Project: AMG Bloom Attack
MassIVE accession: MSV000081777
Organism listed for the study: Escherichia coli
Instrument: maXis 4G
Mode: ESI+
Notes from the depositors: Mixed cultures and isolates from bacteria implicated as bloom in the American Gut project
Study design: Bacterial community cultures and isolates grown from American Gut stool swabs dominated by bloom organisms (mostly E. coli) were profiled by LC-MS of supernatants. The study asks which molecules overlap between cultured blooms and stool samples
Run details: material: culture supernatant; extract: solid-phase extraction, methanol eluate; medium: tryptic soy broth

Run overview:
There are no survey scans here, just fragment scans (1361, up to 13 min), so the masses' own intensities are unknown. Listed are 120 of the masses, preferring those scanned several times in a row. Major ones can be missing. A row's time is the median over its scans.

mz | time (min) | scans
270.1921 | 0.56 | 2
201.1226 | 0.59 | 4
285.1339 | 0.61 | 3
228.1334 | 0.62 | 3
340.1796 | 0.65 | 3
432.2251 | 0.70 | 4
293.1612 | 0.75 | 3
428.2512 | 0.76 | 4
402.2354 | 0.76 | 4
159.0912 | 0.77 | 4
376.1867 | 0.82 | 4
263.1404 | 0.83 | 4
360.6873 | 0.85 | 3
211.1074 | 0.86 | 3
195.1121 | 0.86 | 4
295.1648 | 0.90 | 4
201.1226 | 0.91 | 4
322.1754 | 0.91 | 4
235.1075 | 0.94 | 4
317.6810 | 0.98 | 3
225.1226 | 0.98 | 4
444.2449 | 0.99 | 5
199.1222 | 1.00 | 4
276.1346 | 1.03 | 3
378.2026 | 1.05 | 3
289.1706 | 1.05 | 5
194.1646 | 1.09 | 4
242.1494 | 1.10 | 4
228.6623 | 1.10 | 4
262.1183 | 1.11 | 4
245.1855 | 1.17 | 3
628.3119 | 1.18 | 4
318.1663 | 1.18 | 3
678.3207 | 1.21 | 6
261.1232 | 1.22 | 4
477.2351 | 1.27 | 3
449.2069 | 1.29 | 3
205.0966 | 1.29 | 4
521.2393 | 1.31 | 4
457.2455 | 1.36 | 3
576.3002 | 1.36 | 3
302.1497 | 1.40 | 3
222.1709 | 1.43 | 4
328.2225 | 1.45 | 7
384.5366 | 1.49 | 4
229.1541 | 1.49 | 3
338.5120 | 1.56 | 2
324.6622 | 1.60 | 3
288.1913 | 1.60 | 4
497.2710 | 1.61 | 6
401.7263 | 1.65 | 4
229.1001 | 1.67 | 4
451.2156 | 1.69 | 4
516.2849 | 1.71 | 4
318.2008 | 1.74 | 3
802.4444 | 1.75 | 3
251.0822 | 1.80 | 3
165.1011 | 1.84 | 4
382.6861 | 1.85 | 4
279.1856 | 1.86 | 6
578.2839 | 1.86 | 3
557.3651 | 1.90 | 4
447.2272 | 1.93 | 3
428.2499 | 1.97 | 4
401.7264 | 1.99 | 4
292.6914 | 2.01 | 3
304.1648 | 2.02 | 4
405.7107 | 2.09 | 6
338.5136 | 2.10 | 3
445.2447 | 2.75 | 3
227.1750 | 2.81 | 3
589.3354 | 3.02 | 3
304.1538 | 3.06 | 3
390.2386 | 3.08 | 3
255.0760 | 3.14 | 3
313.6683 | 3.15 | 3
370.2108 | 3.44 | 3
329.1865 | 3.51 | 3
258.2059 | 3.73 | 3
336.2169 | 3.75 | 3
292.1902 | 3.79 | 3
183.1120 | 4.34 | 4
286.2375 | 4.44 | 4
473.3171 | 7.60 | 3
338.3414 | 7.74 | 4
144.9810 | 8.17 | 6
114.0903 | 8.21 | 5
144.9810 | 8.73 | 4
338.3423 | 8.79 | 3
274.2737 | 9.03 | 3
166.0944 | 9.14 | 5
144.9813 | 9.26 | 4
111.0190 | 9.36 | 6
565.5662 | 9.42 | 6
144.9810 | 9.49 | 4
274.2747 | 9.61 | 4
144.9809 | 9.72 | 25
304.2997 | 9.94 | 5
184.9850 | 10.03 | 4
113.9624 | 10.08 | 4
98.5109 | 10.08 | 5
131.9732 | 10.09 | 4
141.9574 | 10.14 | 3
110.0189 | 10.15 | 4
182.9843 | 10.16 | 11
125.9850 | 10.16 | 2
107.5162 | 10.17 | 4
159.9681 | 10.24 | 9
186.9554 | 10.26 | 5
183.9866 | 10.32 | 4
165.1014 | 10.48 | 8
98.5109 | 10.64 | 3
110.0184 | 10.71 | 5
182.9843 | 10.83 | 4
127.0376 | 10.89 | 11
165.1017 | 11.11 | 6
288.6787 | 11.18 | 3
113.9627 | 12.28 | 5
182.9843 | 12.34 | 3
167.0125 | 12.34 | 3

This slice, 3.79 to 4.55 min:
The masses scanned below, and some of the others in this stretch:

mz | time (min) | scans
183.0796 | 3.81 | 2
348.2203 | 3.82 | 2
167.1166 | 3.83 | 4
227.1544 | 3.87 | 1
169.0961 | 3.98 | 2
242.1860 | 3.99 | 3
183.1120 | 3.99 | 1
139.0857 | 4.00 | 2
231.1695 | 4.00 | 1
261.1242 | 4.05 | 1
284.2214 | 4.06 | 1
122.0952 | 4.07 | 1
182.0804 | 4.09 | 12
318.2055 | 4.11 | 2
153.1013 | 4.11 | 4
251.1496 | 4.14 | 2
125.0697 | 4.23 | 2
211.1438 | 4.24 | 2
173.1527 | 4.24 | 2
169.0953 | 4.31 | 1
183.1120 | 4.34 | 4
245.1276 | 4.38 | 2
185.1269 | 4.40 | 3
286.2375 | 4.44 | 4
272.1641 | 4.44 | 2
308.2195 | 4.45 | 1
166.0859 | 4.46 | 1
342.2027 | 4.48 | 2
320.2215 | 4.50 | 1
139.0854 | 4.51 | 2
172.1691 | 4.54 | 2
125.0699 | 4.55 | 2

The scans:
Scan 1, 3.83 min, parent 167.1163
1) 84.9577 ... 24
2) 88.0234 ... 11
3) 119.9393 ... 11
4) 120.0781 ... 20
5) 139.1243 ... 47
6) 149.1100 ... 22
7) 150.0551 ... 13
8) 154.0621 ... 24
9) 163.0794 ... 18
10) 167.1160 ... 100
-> Best ion formula, uncertain: C9H15N2O+. A better scan would help confirm this.

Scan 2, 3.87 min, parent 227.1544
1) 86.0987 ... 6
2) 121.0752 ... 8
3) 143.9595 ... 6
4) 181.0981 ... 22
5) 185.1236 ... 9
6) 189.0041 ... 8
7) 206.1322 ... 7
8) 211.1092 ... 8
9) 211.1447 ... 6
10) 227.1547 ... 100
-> Best ion formula, uncertain: C15H19N2+.

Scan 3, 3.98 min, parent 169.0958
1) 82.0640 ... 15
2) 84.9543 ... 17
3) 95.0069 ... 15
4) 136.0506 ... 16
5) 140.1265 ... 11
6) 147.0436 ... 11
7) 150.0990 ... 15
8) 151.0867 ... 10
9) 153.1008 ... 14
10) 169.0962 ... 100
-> Best ion formula, uncertain: C8H13N2O2+. A better scan would help confirm this.

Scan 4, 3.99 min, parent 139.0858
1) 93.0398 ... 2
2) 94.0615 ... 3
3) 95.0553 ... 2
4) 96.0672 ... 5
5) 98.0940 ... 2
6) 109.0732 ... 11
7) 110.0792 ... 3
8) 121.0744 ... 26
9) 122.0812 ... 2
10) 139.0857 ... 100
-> The ion is C7H11N2O+. A better scan would help confirm this. Confidence 0.95.
Fragment ions: 139.0857: C7H11N2O+ (precursor); 121.0744: C7H9N2+ loss of H2O

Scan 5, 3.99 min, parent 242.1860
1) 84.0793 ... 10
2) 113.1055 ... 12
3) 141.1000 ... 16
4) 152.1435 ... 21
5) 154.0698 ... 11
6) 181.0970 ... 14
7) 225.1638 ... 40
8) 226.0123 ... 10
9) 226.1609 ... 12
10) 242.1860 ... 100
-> Best ion formula, uncertain: C12H24N3O2+. A better scan would help confirm this.

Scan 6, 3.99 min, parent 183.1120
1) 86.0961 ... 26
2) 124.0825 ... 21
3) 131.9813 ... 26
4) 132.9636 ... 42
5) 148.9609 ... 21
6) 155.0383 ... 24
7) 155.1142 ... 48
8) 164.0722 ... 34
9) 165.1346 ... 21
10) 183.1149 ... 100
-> Best ion formula, uncertain: C9H15N2O2+. A better scan would help confirm this.

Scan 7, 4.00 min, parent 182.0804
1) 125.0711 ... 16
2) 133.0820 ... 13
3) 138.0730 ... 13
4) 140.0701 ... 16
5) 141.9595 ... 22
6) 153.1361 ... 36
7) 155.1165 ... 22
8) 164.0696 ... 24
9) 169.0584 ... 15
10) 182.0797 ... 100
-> Best ion formula, uncertain: C9H12NO3+. A better scan would help confirm this.

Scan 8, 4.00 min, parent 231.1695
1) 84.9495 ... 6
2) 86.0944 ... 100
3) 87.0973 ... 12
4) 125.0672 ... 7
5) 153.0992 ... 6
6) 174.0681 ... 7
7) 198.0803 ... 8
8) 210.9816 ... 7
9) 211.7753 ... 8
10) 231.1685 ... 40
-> Ion C11H23N2O3+, likely [M+H]+ of C11H22N2O3; structure open. Confidence 0.79. Likely class: Carboxylic acids and derivatives.
Fragment ions: 231.1685: C11H23N2O3+ (precursor); 86.0944: C5H12N+

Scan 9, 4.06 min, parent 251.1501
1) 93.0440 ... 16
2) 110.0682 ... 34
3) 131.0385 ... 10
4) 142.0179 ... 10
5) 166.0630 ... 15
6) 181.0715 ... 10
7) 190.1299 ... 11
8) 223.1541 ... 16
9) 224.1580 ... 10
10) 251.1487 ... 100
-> Best ion formula, uncertain: C12H19N4O2+. A better scan would help confirm this.

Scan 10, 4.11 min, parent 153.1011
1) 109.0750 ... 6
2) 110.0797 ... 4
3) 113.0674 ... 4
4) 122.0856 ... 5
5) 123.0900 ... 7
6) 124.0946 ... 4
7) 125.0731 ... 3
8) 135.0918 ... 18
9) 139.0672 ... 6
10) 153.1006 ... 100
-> The ion is C8H13N2O+. A better scan would help confirm this. Confidence 0.94.
Structure candidates for C8H12N2O [M+H]+, most likely first: 2-(3,6-dimethylpyrazin-2-yl)ethanol, Cc1cnc(C)c(CCO)n1, p=0.10; Cc1cnc(CCO)c(C)n1 (in silico), p=0.03; other, p=0.87
Fragment ions: 153.1006: C8H13N2O+ (precursor); 135.0918: C8H11N2+ loss of H2O; 123.0900: C7H11N2+ loss of CH2O; 109.0750: C6H9N2+ loss of C2H4O

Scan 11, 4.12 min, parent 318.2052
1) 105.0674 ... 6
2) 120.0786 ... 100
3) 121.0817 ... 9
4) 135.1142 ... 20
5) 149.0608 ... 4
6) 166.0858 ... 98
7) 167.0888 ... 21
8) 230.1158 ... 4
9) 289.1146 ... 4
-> The ion is C19H28NO3+. Confidence 0.98. Likely class: Carboxylic acids and derivatives. A better scan would help confirm this.
Fragment ions: 230.1158: C14H16NO2+ loss of C5H12O; 166.0858: C9H12NO2+; 120.0786: C8H10N+

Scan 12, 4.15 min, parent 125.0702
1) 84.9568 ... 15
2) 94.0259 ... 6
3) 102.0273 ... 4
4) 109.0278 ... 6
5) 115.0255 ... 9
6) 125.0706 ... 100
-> Best ion formula, uncertain: C6H9N2O+.

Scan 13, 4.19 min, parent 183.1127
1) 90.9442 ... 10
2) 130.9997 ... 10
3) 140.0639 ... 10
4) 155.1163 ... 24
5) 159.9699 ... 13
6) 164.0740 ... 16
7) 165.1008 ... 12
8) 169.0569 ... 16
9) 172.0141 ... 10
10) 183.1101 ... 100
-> Best ion formula, uncertain: C9H15N2O2+. A better scan would help confirm this.

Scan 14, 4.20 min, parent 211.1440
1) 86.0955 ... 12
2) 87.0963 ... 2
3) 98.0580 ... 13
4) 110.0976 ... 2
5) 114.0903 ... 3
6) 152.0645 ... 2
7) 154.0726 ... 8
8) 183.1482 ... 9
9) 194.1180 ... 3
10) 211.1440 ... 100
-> [M+H]+ of C11H18N2O2; a weak lead is Cyclo(proline-leucine), CC(C)CC1NC(=O)C2CCCN2C1=O or something close to it. Confidence 0.58. Likely class: Carboxylic acids and derivatives.
Fragment ions: 211.1440: C11H19N2O2+ (precursor); 194.1180: C11H16NO2+ loss of NH3; 183.1482: C10H19N2O+ loss of CO; 114.0903: C6H12NO+ loss of C5H7NO; 98.0580: C5H8NO+; 86.0955: C5H12N+

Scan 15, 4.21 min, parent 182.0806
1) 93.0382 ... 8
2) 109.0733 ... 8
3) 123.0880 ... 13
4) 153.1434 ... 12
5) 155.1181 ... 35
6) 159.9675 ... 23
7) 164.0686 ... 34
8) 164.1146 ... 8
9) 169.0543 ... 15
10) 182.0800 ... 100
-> Best ion formula, uncertain: C9H12NO3+. A better scan would help confirm this.

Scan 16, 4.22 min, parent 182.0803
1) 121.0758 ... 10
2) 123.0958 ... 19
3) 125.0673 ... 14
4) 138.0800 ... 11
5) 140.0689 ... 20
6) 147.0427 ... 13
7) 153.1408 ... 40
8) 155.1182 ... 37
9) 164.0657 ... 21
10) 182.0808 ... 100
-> Best ion formula, uncertain: C9H12NO3+. A better scan would help confirm this.

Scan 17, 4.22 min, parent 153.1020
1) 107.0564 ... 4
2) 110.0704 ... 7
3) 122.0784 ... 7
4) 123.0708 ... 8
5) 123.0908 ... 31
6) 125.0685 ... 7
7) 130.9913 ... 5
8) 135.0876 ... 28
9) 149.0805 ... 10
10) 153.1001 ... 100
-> The ion is C8H13N2O+. A better scan would help confirm this.

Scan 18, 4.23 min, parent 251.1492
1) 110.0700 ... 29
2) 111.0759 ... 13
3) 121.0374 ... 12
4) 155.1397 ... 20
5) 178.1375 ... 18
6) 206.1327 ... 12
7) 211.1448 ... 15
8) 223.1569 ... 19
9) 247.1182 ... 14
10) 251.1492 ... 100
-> Best ion formula, uncertain: C12H19N4O2+. A better scan would help confirm this.

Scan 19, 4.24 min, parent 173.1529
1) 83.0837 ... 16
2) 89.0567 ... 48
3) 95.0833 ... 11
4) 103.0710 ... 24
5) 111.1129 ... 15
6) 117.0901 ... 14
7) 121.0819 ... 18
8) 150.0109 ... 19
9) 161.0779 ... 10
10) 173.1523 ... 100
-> Neutral losses: C4H8 to 117.0901. Small ions: 83.0837 C6H11+.

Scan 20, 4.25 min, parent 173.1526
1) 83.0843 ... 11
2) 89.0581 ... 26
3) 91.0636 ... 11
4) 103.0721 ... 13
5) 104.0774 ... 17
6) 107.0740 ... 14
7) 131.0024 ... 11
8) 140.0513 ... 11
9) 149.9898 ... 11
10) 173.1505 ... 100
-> Small ions: 89.0581 C4H9O2+, 83.0843 C6H11+.

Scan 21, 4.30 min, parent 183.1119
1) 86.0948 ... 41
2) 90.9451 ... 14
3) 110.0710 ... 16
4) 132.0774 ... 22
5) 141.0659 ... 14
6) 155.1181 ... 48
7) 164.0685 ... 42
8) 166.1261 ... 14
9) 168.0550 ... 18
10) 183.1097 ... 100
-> Best ion formula, uncertain: C9H15N2O2+. A better scan would help confirm this.

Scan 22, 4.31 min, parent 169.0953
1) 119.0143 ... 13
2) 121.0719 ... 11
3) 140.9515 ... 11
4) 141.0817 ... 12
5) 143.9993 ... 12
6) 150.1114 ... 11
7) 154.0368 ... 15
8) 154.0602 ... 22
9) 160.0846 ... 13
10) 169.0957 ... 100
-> Best ion formula, uncertain: C8H13N2O2+. A better scan would help confirm this. Some main peaks are unassigned, so the spectrum may be mixed.

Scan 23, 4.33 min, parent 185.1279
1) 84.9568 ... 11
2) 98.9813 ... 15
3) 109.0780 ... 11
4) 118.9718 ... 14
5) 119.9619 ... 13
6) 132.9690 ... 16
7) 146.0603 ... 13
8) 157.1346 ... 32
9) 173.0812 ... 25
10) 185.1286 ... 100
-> Best ion formula, uncertain: C9H17N2O2+. A better scan would help confirm this.

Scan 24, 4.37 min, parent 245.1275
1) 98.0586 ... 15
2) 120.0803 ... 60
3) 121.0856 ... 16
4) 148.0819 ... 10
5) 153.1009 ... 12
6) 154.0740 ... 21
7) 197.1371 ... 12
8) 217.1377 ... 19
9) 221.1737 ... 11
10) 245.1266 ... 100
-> Best ion formula, uncertain: C14H17N2O2+.

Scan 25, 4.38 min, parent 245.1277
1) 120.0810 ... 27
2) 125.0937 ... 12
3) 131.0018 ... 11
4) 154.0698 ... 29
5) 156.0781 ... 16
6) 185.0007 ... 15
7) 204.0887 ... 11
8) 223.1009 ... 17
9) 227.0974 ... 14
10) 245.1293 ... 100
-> Best ion formula, uncertain: C14H17N2O2+. A better scan would help confirm this.

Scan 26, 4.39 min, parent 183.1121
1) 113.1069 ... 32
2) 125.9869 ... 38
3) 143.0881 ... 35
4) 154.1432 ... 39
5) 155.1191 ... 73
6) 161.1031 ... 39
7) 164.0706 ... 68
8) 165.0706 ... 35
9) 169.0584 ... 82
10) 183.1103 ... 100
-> Best ion formula, uncertain: C9H15N2O2+. A better scan would help confirm this.

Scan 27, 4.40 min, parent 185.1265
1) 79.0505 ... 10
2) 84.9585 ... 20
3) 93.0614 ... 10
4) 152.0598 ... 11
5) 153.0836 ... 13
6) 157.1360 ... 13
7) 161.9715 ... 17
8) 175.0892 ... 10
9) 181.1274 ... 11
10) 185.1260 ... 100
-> Best ion formula, uncertain: C9H17N2O2+. A better scan would help confirm this.

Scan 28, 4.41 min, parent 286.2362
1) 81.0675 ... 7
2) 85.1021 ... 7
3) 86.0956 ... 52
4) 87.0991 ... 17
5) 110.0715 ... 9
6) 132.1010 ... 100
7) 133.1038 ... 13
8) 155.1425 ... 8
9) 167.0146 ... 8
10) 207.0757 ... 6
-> Ion C16H32NO3+, likely [M+H]+ of C16H31NO3; structure open. A better scan would help confirm this. Confidence 0.84.
Structure candidates for C16H31NO3 [M+H]+, most likely first: Leu-C10:0, CCCCCCCCCC(=O)NC(CC(C)C)C(=O)O, p=0.17; 2-(decanoylamino)-3-methylpentanoic acid, CCCCCCCCCC(=O)NC(C(=O)O)C(C)CC (in silico), p=0.03; other, p=0.80
Fragment ions: 155.1425: C10H19O+; 132.1010: C6H14NO2+; 86.0956: C5H12N+; 85.1021: C6H13+

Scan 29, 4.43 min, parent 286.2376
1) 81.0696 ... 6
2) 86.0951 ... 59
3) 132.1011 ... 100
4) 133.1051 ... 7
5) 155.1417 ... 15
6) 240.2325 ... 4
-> [M+H]+ of C16H31NO3; a weak lead is 2-(decanoylamino)hexanoic acid, CCCCCCCCCC(=O)NC(CCCC)C(=O)O or something close to it. Confidence 0.51. Likely class: Carboxylic acids and derivatives.
Fragment ions: 240.2325: C15H30NO+ loss of CH2O2; 155.1417: C10H19O+; 132.1011: C6H14NO2+; 86.0951: C5H12N+; 81.0696: C6H9+

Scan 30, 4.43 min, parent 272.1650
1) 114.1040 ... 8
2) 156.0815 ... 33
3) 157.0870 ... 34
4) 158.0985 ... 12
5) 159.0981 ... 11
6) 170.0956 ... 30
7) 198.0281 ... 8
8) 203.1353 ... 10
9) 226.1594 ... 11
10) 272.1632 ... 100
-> Ion C17H22NO2+, likely [M+H]+ of C17H21NO2; structure open. Confidence 0.88.
Fragment ions: 272.1632: C17H22NO2+ (precursor); 226.1594: C16H20N+ loss of CH2O2; 170.0956: C12H12N+; 156.0815: C11H10N+

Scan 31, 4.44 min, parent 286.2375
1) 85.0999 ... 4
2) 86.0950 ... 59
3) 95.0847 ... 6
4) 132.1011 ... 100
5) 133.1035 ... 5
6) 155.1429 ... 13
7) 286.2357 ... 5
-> [M+H]+ of C16H31NO3; a weak lead is 2-(decanoylamino)hexanoic acid, CCCCCCCCCC(=O)NC(CCCC)C(=O)O or something close to it. Confidence 0.51. Likely class: Carboxylic acids and derivatives.
Fragment ions: 286.2357: C16H32NO3+ (precursor); 155.1429: C10H19O+; 132.1011: C6H14NO2+; 95.0847: C7H11+; 86.0950: C5H12N+; 85.0999: C6H13+

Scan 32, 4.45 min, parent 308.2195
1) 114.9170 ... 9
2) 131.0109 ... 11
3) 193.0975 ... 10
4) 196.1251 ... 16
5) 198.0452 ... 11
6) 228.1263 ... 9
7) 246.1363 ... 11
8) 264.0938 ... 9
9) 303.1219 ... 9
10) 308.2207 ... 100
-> Comes out with scan 29, and the two masses fit one molecule, C16H31NO3, as [M+H]+ there and [M+Na]+ here. The ion is then C16H31NNaO3+.

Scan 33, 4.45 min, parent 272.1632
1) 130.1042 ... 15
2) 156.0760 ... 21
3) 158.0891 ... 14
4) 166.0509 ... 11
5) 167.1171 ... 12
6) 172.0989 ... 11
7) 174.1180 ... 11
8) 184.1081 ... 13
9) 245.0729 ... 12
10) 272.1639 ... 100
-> The ion is C17H22NO2+. A better scan would help confirm this. Some main peaks are unassigned, so the spectrum may be mixed.

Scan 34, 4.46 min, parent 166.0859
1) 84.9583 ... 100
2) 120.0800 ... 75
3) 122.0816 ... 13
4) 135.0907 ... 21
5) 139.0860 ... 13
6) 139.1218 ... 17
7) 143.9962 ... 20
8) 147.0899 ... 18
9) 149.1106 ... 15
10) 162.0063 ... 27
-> Ion C9H12NO2+, likely [M+H]+ of C9H11NO2; structure open. Some main peaks are unassigned, so the spectrum may be mixed.

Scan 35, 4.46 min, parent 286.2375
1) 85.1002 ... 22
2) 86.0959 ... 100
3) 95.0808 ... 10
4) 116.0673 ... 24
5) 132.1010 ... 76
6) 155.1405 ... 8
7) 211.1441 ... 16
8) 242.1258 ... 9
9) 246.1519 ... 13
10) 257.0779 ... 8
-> [M+H]+ of C16H31NO3; a weak lead is Leu-C10:0, CCCCCCCCCC(=O)NC(CC(C)C)C(=O)O or something close to it. Confidence 0.58. Likely class: Carboxylic acids and derivatives.
Structure candidates for C16H31NO3 [M+H]+, most likely first: Leu-C10:0, CCCCCCCCCC(=O)NC(CC(C)C)C(=O)O, p=0.22; 2-(decanoylamino)hexanoic acid, CCCCCCCCCC(=O)NC(CCCC)C(=O)O, p=0.14; 2-(decanoylamino)-3-methylpentanoic acid, CCCCCCCCCC(=O)NC(C(=O)O)C(C)CC (in silico), p=0.04; other, p=0.60
Fragment ions: 155.1405: C10H19O+; 132.1010: C6H14NO2+; 86.0959: C5H12N+; 85.1002: C6H13+

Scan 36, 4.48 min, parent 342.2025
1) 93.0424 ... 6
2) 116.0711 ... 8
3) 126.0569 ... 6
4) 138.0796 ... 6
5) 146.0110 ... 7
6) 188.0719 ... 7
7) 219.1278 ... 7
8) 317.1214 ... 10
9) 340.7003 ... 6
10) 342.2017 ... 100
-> The ion is C19H29NNaO3+. This ion alone may not settle the call.

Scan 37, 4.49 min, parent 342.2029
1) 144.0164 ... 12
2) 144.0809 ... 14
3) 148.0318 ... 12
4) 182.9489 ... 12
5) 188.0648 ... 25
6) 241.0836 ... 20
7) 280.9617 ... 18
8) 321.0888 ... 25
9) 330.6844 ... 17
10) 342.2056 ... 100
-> The ion is C19H29NNaO3+. This ion alone may not settle the call.

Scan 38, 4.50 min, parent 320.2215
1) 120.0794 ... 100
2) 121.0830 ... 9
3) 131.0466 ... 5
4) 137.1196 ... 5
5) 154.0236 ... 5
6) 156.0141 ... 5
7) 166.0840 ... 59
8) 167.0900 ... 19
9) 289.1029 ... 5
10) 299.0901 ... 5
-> Likely Phe-C10:0, CCCCCCCCCC(=O)NC(Cc1ccccc1)C(=O)O or a close isomer (C19H29NO3, [M+H]+). Confidence 0.70. Likely class: Carboxylic acids and derivatives. A better scan would help confirm this.
Structure candidates for C19H29NO3 [M+H]+, most likely first: Phe-C10:0, CCCCCCCCCC(=O)NC(Cc1ccccc1)C(=O)O, p=0.38; 2-(3,7-dimethyloctanoylamino)-3-phenylpropanoic acid, CC(C)CCCC(C)CC(=O)NC(Cc1ccccc1)C(=O)O, p=0.05; other, p=0.57
Fragment ions: 166.0840: C9H12NO2+; 131.0466: C9H7O+; 120.0794: C8H10N+

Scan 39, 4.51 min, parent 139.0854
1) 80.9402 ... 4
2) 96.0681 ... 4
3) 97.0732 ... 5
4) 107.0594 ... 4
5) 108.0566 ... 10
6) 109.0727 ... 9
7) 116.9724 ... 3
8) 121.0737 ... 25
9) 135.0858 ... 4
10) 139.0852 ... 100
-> Best ion formula, uncertain: C7H11N2O+. A better scan would help confirm this.

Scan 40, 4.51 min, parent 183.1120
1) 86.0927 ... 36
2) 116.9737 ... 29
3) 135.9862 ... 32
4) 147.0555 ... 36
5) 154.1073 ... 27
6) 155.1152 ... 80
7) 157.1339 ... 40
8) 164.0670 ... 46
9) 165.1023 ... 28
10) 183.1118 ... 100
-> Best ion formula, uncertain: C9H15N2O2+. A better scan would help confirm this.

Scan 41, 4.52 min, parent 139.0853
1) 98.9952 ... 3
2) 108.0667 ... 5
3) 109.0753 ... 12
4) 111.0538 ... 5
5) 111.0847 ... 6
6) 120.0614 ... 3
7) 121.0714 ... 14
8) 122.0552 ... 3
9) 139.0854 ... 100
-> Best ion formula, uncertain: C7H11N2O+. A better scan would help confirm this.

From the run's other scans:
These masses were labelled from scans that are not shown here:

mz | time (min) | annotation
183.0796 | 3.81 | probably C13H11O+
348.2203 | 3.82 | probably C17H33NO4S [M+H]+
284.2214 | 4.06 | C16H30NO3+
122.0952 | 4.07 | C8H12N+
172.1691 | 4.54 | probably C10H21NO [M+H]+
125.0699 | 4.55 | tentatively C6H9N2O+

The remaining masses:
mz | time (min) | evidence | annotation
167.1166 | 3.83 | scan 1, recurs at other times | tentatively C9H15N2O+ (perhaps background, or a peak's tail)
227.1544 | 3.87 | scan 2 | tentatively C15H19N2+
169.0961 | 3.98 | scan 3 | tentatively C8H13N2O2+
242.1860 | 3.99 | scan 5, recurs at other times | tentatively C12H24N3O2+ (perhaps background, or a peak's tail)
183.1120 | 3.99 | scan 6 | tentatively C9H15N2O2+
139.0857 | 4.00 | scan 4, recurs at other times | probably C7H11N2O+ (perhaps background, or a peak's tail)
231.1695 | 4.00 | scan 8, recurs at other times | probably C11H22N2O3 [M+H]+ (perhaps background, or a peak's tail)
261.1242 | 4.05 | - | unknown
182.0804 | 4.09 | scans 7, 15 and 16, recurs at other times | tentatively C9H12NO3+ (perhaps background, or a peak's tail)
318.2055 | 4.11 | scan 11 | probably C19H28NO3+
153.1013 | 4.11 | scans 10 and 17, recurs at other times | probably C8H13N2O+ (perhaps background, or a peak's tail)
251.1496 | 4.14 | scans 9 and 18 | tentatively C12H19N4O2+
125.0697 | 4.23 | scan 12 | tentatively C6H9N2O+
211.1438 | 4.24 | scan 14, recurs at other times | tentatively Cyclo(proline-leucine) or an isomer, C11H18N2O2 [M+H]+ (perhaps background, or a peak's tail)
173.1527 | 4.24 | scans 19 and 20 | unknown
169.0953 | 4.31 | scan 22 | tentatively C8H13N2O2+ (the spectrum may be mixed)
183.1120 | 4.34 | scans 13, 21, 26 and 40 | tentatively C9H15N2O2+
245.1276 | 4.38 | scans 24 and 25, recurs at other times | tentatively C14H17N2O2+ (perhaps background, or a peak's tail)
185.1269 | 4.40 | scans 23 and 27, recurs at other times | tentatively C9H17N2O2+ (perhaps background, or a peak's tail)
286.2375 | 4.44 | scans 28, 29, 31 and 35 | tentatively 2-(decanoylamino)hexanoic acid or an isomer, C16H31NO3 [M+H]+
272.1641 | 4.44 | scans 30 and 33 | probably C17H21NO2 [M+H]+
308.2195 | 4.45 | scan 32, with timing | probably [M+Na]+ of the molecule that gives 286.2375 (tentatively 2-(decanoylamino)hexanoic acid or an isomer)
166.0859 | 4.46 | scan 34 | probably C9H11NO2 [M+H]+ (the spectrum may be mixed)
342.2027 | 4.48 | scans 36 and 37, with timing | probably [M+Na]+ of the molecule that gives 320.2215 (likely Phe-C10:0 or an isomer)
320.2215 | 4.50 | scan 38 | likely Phe-C10:0 or an isomer, C19H29NO3 [M+H]+
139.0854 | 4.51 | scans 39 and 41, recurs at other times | tentatively C7H11N2O+ (perhaps background, or a peak's tail)

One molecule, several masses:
- At 4.44 min, 2 masses probably come from one molecule, tentatively 2-(decanoylamino)hexanoic acid or an isomer (C16H31NO3): 286.2375 [M+H]+ and 308.2195 [M+Na]+.
- At 4.50 min, 2 masses probably come from one molecule, likely Phe-C10:0 or an isomer (C19H29NO3): 320.2215 [M+H]+ and 342.2027 [M+Na]+.